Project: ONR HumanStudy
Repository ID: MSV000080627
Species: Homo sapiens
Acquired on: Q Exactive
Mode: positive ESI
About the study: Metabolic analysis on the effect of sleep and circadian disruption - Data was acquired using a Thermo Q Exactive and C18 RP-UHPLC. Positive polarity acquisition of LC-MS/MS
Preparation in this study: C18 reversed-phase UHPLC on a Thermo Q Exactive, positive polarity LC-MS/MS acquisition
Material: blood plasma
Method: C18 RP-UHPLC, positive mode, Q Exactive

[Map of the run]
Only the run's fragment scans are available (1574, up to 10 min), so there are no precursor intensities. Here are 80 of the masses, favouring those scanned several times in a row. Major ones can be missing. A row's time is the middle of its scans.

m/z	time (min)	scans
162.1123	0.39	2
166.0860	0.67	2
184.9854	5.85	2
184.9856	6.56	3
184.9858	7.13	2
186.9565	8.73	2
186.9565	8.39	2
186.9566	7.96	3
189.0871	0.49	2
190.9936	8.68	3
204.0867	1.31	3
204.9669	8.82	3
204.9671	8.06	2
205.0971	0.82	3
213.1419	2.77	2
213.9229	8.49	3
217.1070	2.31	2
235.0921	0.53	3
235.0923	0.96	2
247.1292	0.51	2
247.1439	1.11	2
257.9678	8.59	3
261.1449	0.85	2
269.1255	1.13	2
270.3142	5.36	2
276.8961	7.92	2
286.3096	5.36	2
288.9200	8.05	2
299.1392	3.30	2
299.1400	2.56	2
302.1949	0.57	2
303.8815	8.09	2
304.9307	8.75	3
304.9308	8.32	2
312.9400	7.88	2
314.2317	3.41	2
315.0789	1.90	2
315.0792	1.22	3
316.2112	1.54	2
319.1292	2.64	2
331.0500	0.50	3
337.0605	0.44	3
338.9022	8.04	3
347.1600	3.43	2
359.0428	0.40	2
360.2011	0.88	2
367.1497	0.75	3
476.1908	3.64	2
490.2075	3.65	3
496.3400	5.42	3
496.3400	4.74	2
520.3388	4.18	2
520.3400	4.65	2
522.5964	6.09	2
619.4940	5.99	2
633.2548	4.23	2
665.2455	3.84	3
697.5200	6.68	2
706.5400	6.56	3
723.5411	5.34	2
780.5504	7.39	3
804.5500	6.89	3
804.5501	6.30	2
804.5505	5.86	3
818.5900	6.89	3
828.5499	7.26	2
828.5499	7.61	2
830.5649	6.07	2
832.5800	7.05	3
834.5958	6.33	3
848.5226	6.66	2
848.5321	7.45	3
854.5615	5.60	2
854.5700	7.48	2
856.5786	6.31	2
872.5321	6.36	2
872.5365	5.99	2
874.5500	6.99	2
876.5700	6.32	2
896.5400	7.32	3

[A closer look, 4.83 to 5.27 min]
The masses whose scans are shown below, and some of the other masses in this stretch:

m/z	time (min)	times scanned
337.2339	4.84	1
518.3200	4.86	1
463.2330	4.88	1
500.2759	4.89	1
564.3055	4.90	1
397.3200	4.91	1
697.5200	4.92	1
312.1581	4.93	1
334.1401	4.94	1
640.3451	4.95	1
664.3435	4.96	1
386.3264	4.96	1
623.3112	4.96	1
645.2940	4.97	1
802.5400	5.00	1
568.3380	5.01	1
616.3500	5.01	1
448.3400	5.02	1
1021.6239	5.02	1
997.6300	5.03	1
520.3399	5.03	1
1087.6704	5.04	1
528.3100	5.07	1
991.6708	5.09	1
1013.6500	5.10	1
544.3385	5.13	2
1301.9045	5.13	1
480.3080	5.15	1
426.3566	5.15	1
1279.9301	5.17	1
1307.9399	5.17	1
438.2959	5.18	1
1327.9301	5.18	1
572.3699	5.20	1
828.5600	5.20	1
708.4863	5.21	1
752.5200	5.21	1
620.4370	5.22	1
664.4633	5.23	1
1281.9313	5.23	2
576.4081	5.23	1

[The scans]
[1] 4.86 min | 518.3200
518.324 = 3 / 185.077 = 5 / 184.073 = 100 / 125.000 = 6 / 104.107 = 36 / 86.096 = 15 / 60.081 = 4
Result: The ion is C24H50NNaO7P+. Likely class: Glycerophospholipids. Another ion of the same compound would help confirm this.
Peak assignments:
518.324: precursor
104.107: C5H14NO+
86.096: C5H12N+

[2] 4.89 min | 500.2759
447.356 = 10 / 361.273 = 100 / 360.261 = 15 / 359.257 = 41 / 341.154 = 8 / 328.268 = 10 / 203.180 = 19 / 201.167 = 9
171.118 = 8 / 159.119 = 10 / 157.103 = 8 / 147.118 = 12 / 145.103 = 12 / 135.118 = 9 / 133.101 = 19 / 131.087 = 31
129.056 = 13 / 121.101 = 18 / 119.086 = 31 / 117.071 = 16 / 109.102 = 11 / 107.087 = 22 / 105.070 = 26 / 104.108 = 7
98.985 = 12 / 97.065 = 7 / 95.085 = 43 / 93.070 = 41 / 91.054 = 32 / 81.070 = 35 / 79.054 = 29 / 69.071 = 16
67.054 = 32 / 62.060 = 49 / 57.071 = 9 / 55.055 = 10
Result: Level 3: LPE 20:5 | C25H42NO7P | [M+H]+. Double-bond position and branching are not determined.
Peak assignments:
361.273: C23H37O3+
359.257: C23H35O3+
203.180: C15H23+
133.101: C10H13+
121.101: C9H13+
119.086: C9H11+
105.070: C8H9+
97.065: C6H9O+
95.085: C7H11+
93.070: C7H9+
91.054: C7H7+
81.070: C6H9+
79.054: C6H7+
69.071: C5H9+
67.054: C5H7+
62.060: C2H8NO+
57.071: C4H9+
55.055: C4H7+

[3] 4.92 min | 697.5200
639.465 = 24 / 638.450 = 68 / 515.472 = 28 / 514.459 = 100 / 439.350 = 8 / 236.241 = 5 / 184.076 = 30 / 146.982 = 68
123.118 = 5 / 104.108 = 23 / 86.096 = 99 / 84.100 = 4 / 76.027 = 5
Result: Ion C37H75N2NaO6P+, likely [M+Na]+ of C37H75N2O6P; structure open.
Peak assignments:
638.450: C34H66NNaO6P+ (loss of C3H9N)
184.076: C12H10NO+
146.982: C2H5NaO4P+
86.096: C5H12N+

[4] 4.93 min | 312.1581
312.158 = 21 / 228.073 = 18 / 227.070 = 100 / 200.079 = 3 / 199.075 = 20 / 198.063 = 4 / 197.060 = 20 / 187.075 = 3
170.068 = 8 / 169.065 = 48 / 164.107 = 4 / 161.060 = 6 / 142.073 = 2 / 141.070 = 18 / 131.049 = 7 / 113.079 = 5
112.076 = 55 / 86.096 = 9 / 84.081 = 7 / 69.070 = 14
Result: The ion is C19H22NO3+. Likely class: Benzodioxoles.
Peak assignments:
312.158: precursor
227.070: C14H11O3+ (loss of C5H11N)
199.075: C13H11O2+
197.060: C13H9O2+
169.065: C12H9O+
164.107: C10H14NO+
161.060: C10H9O2+
141.070: C11H9+
131.049: C9H7O+
112.076: C6H10NO+
86.096: C5H12N+
84.081: C5H10N+
69.070: C5H9+

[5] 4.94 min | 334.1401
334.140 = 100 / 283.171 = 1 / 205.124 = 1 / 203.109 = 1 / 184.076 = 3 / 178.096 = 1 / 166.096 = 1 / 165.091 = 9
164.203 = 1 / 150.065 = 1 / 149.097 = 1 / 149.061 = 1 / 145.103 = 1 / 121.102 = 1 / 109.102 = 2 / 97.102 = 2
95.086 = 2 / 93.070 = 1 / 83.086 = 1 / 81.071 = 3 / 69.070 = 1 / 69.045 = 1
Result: Tentatively Piperettine, O=C(C=CC=CC=Cc1ccc2c(c1)OCO2)N1CCCCC1 (C19H21NO3, [M+Na]+). Another ion of the same compound would help confirm this.
Peak assignments:
334.140: precursor
184.076: C12H10NO+
165.091: C10H13O2+
149.097: C10H13O+
121.102: C9H13+
109.102: C8H13+
97.102: C7H13+
95.086: C7H11+
93.070: C7H9+
83.086: C6H11+
81.071: C6H9+
69.070: C5H9+

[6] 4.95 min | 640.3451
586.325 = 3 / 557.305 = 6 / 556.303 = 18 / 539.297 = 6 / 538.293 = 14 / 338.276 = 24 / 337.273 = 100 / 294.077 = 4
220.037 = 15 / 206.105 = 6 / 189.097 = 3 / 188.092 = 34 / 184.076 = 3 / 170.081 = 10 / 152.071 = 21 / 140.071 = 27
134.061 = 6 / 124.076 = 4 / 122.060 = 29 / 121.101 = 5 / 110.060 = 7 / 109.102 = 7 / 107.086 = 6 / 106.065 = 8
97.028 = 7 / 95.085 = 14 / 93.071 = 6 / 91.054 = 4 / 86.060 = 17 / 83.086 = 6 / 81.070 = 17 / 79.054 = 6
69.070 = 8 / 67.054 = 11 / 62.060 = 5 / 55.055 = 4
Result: Ion C29H55NO12P+, likely [M+H]+ of C29H54NO12P; structure open.
Chance of each structure for C29H54NO12P [M+H]+:
0.39 CCCCCC=CCC=CCCCCCCCC(=O)OCC(O)COP(=O)(O)OCCNCC1(O)OCC(O)C(O)C1O
0.27 CCCCCC=CCC=CCCCCCCCC(=O)OC(CO)COP(=O)(O)OCCNCC1(O)OCC(O)C(O)C1O
0.06 Hexosyl LPE 18:2, CCCCCC=CCC=CCCCCCCCC(=O)OC(CO)COP(=O)(O)OCCNC1OC(CO)C(O)C(O)C1O
0.28 other
Peak assignments:
556.303: C28H47NO8P+
538.293: C28H45NO7P+
337.273: C21H37O3+
220.037: C7H11NO5P+
188.092: C8H14NO4+
170.081: C8H12NO3+
152.071: C8H10NO2+
140.071: C7H10NO2+
124.076: C7H10NO+
122.060: C7H8NO+
121.101: C9H13+
110.060: C6H8NO+
107.086: C8H11+
106.065: C7H8N+
97.028: C5H5O2+
95.085: C7H11+
93.071: C7H9+
91.054: C7H7+
86.060: C4H8NO+
83.086: C6H11+
81.070: C6H9+
79.054: C6H7+
69.070: C5H9+
67.054: C5H7+
62.060: C2H8NO+

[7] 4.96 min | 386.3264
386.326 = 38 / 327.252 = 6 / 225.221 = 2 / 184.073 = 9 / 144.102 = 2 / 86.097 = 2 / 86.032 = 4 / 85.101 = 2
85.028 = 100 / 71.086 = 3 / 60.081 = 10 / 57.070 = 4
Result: Fragments are those of a acylcarnitine. Mass fits CAR 15:0, C22H43NO4, as [M+H]+.
Peak assignments:
386.326: precursor
327.252: C19H35O4+ (loss of C3H9N)
85.028: C4H5O2+
60.081: C3H10N+

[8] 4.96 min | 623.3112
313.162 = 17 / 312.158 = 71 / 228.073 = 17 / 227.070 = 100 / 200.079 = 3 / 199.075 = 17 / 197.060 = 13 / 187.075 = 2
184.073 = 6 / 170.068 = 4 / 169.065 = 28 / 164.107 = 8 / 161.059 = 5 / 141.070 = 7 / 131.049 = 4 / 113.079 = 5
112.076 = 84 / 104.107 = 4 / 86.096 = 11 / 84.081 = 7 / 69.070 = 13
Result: Elutes with scan 5, and together they fit one molecule, C19H21NO3, as [M+Na]+ there and [2M+H]+ here. The ion is then C38H43N2O6+.
Peak assignments:
312.158: C19H22NO3+
227.070: C14H11O3+
199.075: C13H11O2+
197.060: C13H9O2+
169.065: C12H9O+
164.107: C10H14NO+
161.059: C10H9O2+
141.070: C11H9+
112.076: C6H10NO+
86.096: C5H12N+
84.081: C5H10N+
69.070: C5H9+

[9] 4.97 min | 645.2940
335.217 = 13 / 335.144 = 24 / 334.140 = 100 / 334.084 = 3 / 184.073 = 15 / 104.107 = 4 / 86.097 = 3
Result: Appears at about the same time as scan 5, and the two masses fit one molecule, C19H21NO3, as [M+Na]+ there and [2M+Na]+ here. So this ion is probably C38H42N2NaO6+.
Peak assignments:
334.140: C19H21NNaO3+
104.107: C5H14NO+

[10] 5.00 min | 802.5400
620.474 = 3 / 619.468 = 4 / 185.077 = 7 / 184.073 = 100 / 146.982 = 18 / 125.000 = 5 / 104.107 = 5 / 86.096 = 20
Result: Best ion formula, uncertain: C44H78NNaO8P+. Likely class: Glycerophospholipids.
Peak assignments:
146.982: C2H5NaO4P+
104.107: C5H14NO+
86.096: C5H12N+

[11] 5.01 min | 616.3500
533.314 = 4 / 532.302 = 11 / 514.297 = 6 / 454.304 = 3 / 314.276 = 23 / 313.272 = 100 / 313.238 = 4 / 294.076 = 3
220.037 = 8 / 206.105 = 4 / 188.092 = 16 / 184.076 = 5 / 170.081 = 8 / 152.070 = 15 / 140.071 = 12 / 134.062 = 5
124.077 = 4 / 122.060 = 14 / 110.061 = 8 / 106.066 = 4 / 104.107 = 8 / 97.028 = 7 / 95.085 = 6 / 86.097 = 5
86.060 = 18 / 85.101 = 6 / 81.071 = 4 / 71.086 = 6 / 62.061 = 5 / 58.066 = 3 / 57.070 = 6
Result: Ion C27H55NO12P+, likely [M+H]+ of C27H54NO12P; structure open. Likely class: Glycerophospholipids.
Chance of each structure for C27H54NO12P [M+H]+:
0.24 CCCCCCCCCCCCCCCC(=O)OCC(O)COP(=O)(O)OCCNCC1(O)OCC(O)C(O)C1O
0.09 CCCCCCCCCCCCCCCC(=O)OC(CO)COP(=O)(O)OCCNCC1(O)OCC(O)C(O)C1O
0.67 other
Peak assignments:
532.302: C26H47NO8P+
313.272: C19H37O3+
313.238: C18H33O4+
220.037: C7H11NO5P+
188.092: C8H14NO4+
184.076: C12H10NO+
170.081: C8H12NO3+
152.070: C8H10NO2+
140.071: C7H10NO2+
122.060: C7H8NO+
104.107: C5H14NO+
97.028: C5H5O2+
95.085: C7H11+
86.097: C5H12N+
86.060: C4H8NO+
85.101: C6H13+
71.086: C5H11+
62.061: C2H8NO+
57.070: C4H9+

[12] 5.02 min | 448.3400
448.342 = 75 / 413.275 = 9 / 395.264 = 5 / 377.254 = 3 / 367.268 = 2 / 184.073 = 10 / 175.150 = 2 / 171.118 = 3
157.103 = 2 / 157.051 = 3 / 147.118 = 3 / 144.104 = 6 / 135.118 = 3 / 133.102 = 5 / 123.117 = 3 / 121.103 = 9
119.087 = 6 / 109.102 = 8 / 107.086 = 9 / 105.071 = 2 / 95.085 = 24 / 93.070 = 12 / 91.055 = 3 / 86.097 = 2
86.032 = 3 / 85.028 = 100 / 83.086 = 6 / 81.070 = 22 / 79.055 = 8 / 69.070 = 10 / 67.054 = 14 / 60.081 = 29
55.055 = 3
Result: [M+H]+ of CAR 20:4, C27H45NO4; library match, given at the level the spectrum supports. Double-bond position and branching are not determined. Compound class: acylcarnitine.
Peak assignments:
448.342: precursor
123.117: C9H15+
105.071: C8H9+
95.085: C7H11+
93.070: C7H9+
91.055: C7H7+
85.028: C4H5O2+
83.086: C6H11+
81.070: C6H9+
79.055: C6H7+
69.070: C5H9+
67.054: C5H7+
60.081: C3H10N+
55.055: C4H7+

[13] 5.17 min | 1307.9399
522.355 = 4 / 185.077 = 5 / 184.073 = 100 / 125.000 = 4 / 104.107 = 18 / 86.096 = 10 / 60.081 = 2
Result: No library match. No formula scored well. Fragments with one fitting formula: 104.107 C5H14NO+, 86.096 C5H12N+. Often a marker: 104.107 (choline); isomers are possible.

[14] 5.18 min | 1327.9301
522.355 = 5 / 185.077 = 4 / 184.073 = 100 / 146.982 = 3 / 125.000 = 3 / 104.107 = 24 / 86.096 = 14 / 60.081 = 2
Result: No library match. No formula scored well. Fragments with one fitting formula: 104.107 C5H14NO+, 86.096 C5H12N+. Often a marker: 104.107 (choline); isomers are possible.

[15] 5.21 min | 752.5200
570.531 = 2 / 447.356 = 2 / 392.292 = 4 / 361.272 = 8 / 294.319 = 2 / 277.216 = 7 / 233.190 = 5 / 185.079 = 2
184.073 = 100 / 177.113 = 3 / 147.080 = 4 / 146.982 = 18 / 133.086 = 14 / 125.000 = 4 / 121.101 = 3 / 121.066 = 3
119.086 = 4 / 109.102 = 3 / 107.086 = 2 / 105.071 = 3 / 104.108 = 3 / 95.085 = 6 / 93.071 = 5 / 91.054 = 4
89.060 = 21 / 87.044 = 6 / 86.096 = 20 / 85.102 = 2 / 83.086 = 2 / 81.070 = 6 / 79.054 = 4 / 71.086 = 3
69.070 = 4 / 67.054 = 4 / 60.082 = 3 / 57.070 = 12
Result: Ion C42H75NO8P+, likely [M+H]+ of C42H74NO8P; structure open. Likely class: Glycerophospholipids.
Peak assignments:
361.272: C23H37O3+
277.216: C18H29O2+
233.190: C16H25O+
184.073: C5H15NO4P+
95.085: C7H11+
93.071: C7H9+
91.054: C7H7+
87.044: C4H7O2+
86.096: C5H12N+
81.070: C6H9+
67.054: C5H7+
57.070: C4H9+

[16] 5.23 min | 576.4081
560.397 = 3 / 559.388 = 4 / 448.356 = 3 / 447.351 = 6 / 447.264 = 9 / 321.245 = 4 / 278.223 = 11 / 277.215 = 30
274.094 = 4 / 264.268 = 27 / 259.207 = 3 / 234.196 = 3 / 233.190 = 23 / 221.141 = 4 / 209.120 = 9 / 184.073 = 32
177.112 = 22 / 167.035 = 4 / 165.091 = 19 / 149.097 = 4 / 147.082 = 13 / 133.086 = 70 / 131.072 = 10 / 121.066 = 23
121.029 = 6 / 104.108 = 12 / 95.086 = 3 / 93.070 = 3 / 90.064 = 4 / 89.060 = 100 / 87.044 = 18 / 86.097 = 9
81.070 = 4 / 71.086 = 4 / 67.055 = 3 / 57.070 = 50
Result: Precursor ion composition C30H58NO9+; no structure assigned.
Peak assignments:
278.223: C18H30O2+•
277.215: C18H29O2+
264.268: C18H34N+
233.190: C16H25O+
177.112: C8H17O4+
165.091: C10H13O2+
133.086: C6H13O3+
121.029: C7H5O2+
104.108: C5H14NO+
89.060: C4H9O2+
87.044: C4H7O2+
86.097: C5H12N+
81.070: C6H9+
71.086: C5H11+
57.070: C4H9+

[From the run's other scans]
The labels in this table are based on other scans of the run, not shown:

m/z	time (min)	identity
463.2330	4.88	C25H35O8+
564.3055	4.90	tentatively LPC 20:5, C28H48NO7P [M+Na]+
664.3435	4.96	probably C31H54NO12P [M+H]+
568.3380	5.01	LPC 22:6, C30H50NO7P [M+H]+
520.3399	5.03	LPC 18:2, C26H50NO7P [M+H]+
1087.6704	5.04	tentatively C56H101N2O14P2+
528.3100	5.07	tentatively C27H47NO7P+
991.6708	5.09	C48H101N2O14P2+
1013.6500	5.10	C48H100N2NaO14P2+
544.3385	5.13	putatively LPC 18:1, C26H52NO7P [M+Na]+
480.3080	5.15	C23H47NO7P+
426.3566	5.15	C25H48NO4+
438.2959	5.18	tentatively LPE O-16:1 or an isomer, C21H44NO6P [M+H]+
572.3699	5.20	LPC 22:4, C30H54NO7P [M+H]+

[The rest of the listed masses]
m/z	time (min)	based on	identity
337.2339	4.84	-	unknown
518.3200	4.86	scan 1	probably C24H50NNaO7P+
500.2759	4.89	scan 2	LPE 20:5, C25H42NO7P [M+H]+
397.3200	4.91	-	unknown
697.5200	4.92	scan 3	probably C37H75N2O6P [M+Na]+
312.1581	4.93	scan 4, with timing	probably [M+H]+ of the molecule that gives 334.1401 (tentatively Piperettine)
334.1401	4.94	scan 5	tentatively Piperettine, C19H21NO3 [M+Na]+
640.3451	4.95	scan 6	probably C29H54NO12P [M+H]+
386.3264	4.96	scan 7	CAR 15:0, C22H43NO4 [M+H]+
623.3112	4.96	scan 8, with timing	probably [2M+H]+ of the molecule that gives 334.1401 (tentatively Piperettine)
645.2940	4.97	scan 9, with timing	probably [2M+Na]+ of the molecule that gives 334.1401 (tentatively Piperettine)
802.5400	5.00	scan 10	tentatively C44H78NNaO8P+
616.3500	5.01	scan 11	probably C27H54NO12P [M+H]+
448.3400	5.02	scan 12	putatively CAR 20:4, C27H45NO4 [M+H]+
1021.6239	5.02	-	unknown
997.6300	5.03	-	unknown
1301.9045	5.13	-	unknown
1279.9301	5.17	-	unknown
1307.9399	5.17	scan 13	unknown
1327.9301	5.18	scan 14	unknown
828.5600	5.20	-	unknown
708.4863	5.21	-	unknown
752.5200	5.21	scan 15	probably C42H74NO8P [M+H]+
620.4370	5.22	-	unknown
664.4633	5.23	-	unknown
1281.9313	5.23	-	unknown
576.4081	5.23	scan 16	C30H58NO9+

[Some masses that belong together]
- At 4.94 min, 4 masses probably come from one molecule, tentatively Piperettine (C19H21NO3): 334.1401 [M+Na]+, 312.1581 [M+H]+, 623.3112 [2M+H]+ and 645.2940 [2M+Na]+.